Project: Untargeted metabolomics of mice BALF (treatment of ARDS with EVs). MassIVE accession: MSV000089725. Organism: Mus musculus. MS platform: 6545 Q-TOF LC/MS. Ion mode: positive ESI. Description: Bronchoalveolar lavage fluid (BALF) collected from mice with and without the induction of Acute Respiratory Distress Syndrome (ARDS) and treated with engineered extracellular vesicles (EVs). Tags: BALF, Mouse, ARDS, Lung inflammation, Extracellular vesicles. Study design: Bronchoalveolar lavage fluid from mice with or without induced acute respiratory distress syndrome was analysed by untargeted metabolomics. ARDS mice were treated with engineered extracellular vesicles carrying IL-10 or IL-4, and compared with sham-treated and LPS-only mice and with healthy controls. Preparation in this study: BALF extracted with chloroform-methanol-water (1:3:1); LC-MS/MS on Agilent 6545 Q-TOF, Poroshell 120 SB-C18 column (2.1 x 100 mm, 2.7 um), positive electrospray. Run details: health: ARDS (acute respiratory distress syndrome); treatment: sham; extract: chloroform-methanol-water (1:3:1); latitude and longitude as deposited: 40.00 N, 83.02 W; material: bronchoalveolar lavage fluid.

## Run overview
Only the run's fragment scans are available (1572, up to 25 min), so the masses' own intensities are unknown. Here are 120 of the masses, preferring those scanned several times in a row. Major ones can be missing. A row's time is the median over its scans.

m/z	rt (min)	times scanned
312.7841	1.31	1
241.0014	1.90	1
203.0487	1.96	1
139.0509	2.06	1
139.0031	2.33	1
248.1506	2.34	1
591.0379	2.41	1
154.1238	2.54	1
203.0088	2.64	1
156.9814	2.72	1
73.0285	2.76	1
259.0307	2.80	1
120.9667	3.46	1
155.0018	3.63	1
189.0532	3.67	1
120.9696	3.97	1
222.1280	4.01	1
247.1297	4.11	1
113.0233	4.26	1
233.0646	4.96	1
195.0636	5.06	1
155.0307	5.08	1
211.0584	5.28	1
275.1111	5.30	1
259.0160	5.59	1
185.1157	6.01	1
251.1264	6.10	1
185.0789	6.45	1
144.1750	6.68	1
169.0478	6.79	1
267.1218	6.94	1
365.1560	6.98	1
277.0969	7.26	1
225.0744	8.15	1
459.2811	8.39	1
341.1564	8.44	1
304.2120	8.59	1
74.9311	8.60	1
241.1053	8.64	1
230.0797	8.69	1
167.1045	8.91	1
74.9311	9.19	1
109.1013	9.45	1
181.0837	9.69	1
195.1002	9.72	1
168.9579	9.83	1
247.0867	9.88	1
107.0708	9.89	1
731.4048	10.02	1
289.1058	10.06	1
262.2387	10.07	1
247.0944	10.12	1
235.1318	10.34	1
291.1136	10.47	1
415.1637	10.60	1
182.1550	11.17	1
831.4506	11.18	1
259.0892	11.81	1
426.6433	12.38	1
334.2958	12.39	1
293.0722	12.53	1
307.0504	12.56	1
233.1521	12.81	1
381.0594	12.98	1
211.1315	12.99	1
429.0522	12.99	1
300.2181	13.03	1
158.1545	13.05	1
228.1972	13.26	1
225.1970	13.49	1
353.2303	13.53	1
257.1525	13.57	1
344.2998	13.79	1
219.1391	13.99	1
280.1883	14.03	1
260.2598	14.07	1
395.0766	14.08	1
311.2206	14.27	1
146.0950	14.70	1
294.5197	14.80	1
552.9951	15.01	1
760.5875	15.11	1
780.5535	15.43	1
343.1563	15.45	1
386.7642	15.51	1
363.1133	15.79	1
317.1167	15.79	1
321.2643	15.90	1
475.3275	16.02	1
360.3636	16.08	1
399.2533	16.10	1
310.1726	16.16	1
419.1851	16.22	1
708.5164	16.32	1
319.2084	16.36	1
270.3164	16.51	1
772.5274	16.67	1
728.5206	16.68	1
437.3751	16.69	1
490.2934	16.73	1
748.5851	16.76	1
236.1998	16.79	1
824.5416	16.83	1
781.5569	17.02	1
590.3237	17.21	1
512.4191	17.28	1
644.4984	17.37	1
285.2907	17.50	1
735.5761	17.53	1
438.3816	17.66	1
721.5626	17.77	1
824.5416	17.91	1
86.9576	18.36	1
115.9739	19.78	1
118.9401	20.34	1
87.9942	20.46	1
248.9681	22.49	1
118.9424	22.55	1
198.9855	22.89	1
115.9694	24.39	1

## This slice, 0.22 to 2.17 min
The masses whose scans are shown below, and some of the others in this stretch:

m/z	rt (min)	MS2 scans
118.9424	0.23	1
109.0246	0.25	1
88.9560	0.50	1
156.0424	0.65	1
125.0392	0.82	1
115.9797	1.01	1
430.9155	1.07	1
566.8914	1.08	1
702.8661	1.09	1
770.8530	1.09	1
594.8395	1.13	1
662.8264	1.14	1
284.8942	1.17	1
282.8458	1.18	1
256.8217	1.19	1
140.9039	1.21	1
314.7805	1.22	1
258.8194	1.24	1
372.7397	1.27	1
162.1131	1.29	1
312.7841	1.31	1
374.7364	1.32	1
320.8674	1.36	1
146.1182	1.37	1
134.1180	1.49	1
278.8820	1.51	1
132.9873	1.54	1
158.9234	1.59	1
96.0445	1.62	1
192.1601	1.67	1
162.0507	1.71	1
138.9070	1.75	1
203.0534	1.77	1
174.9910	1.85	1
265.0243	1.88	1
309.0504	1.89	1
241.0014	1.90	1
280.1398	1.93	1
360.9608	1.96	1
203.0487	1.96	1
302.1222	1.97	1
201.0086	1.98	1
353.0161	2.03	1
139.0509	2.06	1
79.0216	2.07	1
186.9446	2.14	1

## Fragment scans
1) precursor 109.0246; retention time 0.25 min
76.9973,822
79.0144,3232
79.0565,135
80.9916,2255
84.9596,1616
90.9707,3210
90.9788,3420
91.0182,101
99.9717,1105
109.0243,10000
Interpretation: Precursor loses CH2O to 79.0144, CH4O to 76.9973.

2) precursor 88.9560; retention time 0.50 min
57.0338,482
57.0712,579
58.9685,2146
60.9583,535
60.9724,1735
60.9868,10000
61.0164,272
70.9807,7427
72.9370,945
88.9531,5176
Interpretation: Reads as inorganic or metal-containing ion. Estimated probability 0.80.

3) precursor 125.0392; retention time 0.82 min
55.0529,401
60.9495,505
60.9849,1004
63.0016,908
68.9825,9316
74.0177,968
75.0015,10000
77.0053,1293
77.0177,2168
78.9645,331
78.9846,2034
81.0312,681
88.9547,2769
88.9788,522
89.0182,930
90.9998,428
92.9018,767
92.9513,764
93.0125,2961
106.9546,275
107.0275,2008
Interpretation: Reads as aluminium adduct ion (AlC2H10O4+). Estimated probability 0.68.

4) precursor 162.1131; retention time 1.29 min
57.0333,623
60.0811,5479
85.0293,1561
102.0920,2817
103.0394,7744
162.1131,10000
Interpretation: The ion is C7H16NO3+. Estimated probability 1.00.
Peak formulas, by exact mass: 162.1131 precursor; 103.0394 C4H7O3+ (C3H9N lost); 102.0920 C5H12NO+ (C2H4O2 lost); 85.0293 C4H5O2+; 60.0811 C3H10N+; 57.0333 C3H5O+

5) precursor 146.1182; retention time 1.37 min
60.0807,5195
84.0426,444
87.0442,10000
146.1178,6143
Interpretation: The ion is C7H16NO2+. Estimated probability 1.00.
Peak formulas, by exact mass: 146.1178 precursor; 87.0442 C4H7O2+ (C3H9N lost); 60.0807 C3H10N+ (C4H6O2 lost)

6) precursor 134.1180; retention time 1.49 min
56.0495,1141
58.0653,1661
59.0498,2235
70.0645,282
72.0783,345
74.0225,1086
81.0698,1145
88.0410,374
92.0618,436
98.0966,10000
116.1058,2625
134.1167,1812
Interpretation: The ion is C6H16NO2+. Estimated probability 1.00. Class: Organooxygen compounds.
Peak formulas, by exact mass: 134.1167 precursor; 98.0966 C6H12N+ (2 H2O lost); 81.0698 C6H9+ (2 H2O + NH3 lost); 59.0498 C3H7O+ (C3H9NO lost); 58.0653 C3H8N+ (C3H8O2 lost); 56.0495 C3H6N+

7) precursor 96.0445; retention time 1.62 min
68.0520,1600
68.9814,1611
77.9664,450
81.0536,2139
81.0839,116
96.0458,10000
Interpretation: Tentative composition C5H6NO+.

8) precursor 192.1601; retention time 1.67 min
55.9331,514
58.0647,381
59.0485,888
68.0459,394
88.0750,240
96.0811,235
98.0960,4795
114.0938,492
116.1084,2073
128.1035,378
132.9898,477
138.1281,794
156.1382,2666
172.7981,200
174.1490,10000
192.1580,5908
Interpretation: Putatively Triisopropanolamine (C9H21NO3, [M+H]+): CC(O)CN(CC(C)O)CC(C)O.
Peak formulas, by exact mass: 192.1580 precursor; 174.1490 C9H20NO2+ (H2O lost); 156.1382 C9H18NO+ (2 H2O lost); 138.1281 C9H16N+ (3 H2O lost); 116.1084 C6H14NO+ (C3H8O2 lost); 98.0960 C6H12N+; 96.0811 C6H10N+; 59.0485 C3H7O+

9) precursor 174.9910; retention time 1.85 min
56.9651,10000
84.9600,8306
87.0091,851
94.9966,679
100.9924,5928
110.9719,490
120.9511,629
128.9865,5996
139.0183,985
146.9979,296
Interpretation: Reads as inorganic or metal-containing ion. Estimated probability 0.80.

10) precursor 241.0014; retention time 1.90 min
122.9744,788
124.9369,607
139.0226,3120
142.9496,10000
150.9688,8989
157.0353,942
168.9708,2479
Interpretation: Reads as inorganic or metal-containing ion. Estimated probability 0.80.

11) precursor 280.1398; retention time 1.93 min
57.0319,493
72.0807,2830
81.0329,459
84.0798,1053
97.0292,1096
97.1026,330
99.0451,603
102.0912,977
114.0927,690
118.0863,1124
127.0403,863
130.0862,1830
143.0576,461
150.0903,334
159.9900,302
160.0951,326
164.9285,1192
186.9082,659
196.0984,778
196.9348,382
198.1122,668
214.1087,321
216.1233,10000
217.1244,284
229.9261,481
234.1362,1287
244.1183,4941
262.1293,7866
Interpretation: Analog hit: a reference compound | CC(C)(C)C(N)C(=O)OCC(=O)C(O)C(O)C(O)CO | [M+H]+ | delta -14.0157 | -CH2. Likely C11H21NO7, observed as [M+H]+. The link is tentative.
Peak formulas, by exact mass: 262.1293 C11H20NO6+ (H2O lost); 244.1183 C11H18NO5+ (2 H2O lost); 216.1233 C10H18NO4+ (CH2O2 + H2O lost); 198.1122 C10H16NO3+; 196.0984 C10H14NO3+; 130.0862 C6H12NO2+; 118.0863 C5H12NO2+; 114.0927 C6H12NO+; 102.0912 C5H12NO+; 97.0292 C5H5O2+; 72.0807 C4H10N+

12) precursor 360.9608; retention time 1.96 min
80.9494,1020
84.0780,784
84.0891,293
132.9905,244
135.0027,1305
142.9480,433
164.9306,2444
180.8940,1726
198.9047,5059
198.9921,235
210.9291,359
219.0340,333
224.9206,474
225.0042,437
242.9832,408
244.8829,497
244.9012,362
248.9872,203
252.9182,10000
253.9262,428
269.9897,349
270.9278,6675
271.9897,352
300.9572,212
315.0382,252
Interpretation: Reads as inorganic or metal-containing ion. Estimated probability 0.80.

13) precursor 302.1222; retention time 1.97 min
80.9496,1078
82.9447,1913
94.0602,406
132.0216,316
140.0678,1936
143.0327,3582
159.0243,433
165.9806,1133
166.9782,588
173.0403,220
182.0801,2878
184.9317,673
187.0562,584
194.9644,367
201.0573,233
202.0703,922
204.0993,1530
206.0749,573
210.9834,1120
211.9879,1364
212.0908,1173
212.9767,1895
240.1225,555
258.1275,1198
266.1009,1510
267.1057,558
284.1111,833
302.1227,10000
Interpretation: Comes out with scan 11, and together they fit one molecule, C11H21NO7, as [M+H]+ there and [M+Na]+ here. So this ion is probably C11H21NNaO7+.
Peak formulas, by exact mass: 302.1227 precursor; 284.1111 C11H19NNaO6+ (H2O lost); 240.1225 C10H19NNaO4+ (CH2O3 lost); 212.0908 C8H15NNaO4+ (C3H6O3 lost); 182.0801 C7H13NNaO3+; 143.0327 C4H8NaO4+; 140.0678 C5H11NNaO2+

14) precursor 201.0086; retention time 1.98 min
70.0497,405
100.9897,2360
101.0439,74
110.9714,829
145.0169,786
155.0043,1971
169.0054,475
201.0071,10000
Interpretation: Reads as inorganic or metal-containing ion. A better scan would help confirm this. Estimated probability 0.75.

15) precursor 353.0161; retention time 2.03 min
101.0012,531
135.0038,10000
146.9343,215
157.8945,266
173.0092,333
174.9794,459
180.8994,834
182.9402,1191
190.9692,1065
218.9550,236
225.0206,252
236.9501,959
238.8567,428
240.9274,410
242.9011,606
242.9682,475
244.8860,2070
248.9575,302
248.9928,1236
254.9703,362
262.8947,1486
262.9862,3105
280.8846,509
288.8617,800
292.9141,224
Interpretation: Reads as inorganic or metal-containing ion. Estimated probability 0.80.

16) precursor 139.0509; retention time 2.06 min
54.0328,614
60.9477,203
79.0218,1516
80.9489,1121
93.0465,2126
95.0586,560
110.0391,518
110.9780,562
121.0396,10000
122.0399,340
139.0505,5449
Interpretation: [M+H]+ of C6H6N2O2, probably Urocanic acid, O=C(O)C=Cc1cnc[nH]1. Estimated probability 0.82.
Structure candidates for C6H6N2O2 [M+H]+, most likely first: Urocanic acid, O=C(O)C=Cc1cnc[nH]1: 0.82; none of these: 0.18
Peak formulas, by exact mass: 139.0505 precursor; 121.0396 C6H5N2O+ (H2O lost)

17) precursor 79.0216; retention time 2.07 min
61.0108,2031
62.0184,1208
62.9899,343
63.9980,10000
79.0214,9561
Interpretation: C2H6OS, seen as [M+H]+; assigned to Dimethyl sulfoxide, C[S+](C)[O-]. Estimated probability 0.90.
Structure candidates for C2H6OS [M+H]+, most likely first: Dimethyl sulfoxide, C[S+](C)[O-]: 0.90; none of these: 0.10
Peak formulas, by exact mass: 79.0214 precursor; 61.0108 C2H5S+ (H2O lost)

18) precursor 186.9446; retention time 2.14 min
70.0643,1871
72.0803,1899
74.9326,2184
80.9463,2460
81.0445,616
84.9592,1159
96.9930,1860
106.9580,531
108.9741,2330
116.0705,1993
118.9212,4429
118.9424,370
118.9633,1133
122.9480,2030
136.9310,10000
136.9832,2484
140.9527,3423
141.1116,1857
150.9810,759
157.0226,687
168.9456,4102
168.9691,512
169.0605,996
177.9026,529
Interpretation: Not annotated.

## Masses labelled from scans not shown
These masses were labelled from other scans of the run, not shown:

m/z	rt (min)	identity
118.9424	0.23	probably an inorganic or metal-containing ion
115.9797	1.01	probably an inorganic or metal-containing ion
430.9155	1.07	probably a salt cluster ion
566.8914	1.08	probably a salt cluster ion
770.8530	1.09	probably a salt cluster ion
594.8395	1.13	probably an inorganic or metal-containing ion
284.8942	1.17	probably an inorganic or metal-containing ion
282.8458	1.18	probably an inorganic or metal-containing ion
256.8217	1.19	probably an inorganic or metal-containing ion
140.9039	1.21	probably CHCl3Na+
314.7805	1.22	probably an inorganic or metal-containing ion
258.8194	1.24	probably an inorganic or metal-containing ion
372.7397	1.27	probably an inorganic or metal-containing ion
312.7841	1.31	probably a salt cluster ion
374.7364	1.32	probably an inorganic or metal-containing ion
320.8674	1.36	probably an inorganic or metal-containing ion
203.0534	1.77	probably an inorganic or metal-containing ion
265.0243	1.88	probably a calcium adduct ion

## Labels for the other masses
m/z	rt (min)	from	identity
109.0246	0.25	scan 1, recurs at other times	unlabelled (perhaps background, or a peak's tail)
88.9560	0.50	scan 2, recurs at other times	probably an inorganic or metal-containing ion (perhaps background, or a peak's tail)
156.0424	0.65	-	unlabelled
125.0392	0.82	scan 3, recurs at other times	probably an aluminium adduct ion (perhaps background, or a peak's tail)
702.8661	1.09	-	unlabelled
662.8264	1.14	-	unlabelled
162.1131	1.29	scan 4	C7H16NO3+
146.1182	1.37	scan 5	C7H16NO2+
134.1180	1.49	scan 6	C6H16NO2+
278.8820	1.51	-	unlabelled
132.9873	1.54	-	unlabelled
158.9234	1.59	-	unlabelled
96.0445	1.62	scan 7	tentatively C5H6NO+
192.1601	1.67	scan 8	putatively Triisopropanolamine, C9H21NO3 [M+H]+, usually a lab contaminant
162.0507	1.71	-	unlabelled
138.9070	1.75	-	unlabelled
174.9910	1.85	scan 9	probably an inorganic or metal-containing ion
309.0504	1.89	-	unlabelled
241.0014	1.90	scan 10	probably an inorganic or metal-containing ion
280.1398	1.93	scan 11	probably C11H21NO7 [M+H]+
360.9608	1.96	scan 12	probably an inorganic or metal-containing ion
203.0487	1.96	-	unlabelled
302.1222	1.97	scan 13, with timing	probably [M+Na]+ of the molecule that gives 280.1398 (C11H21NO7)
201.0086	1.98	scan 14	probably an inorganic or metal-containing ion
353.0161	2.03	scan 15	probably an inorganic or metal-containing ion
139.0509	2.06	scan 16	likely Urocanic acid, C6H6N2O2 [M+H]+
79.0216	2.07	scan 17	Dimethyl sulfoxide, C2H6OS [M+H]+, usually a lab contaminant
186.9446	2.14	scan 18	unlabelled

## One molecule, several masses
- At 1.93 min, 2 masses probably come from one molecule, C11H21NO7: 280.1398 [M+H]+ and 302.1222 [M+Na]+.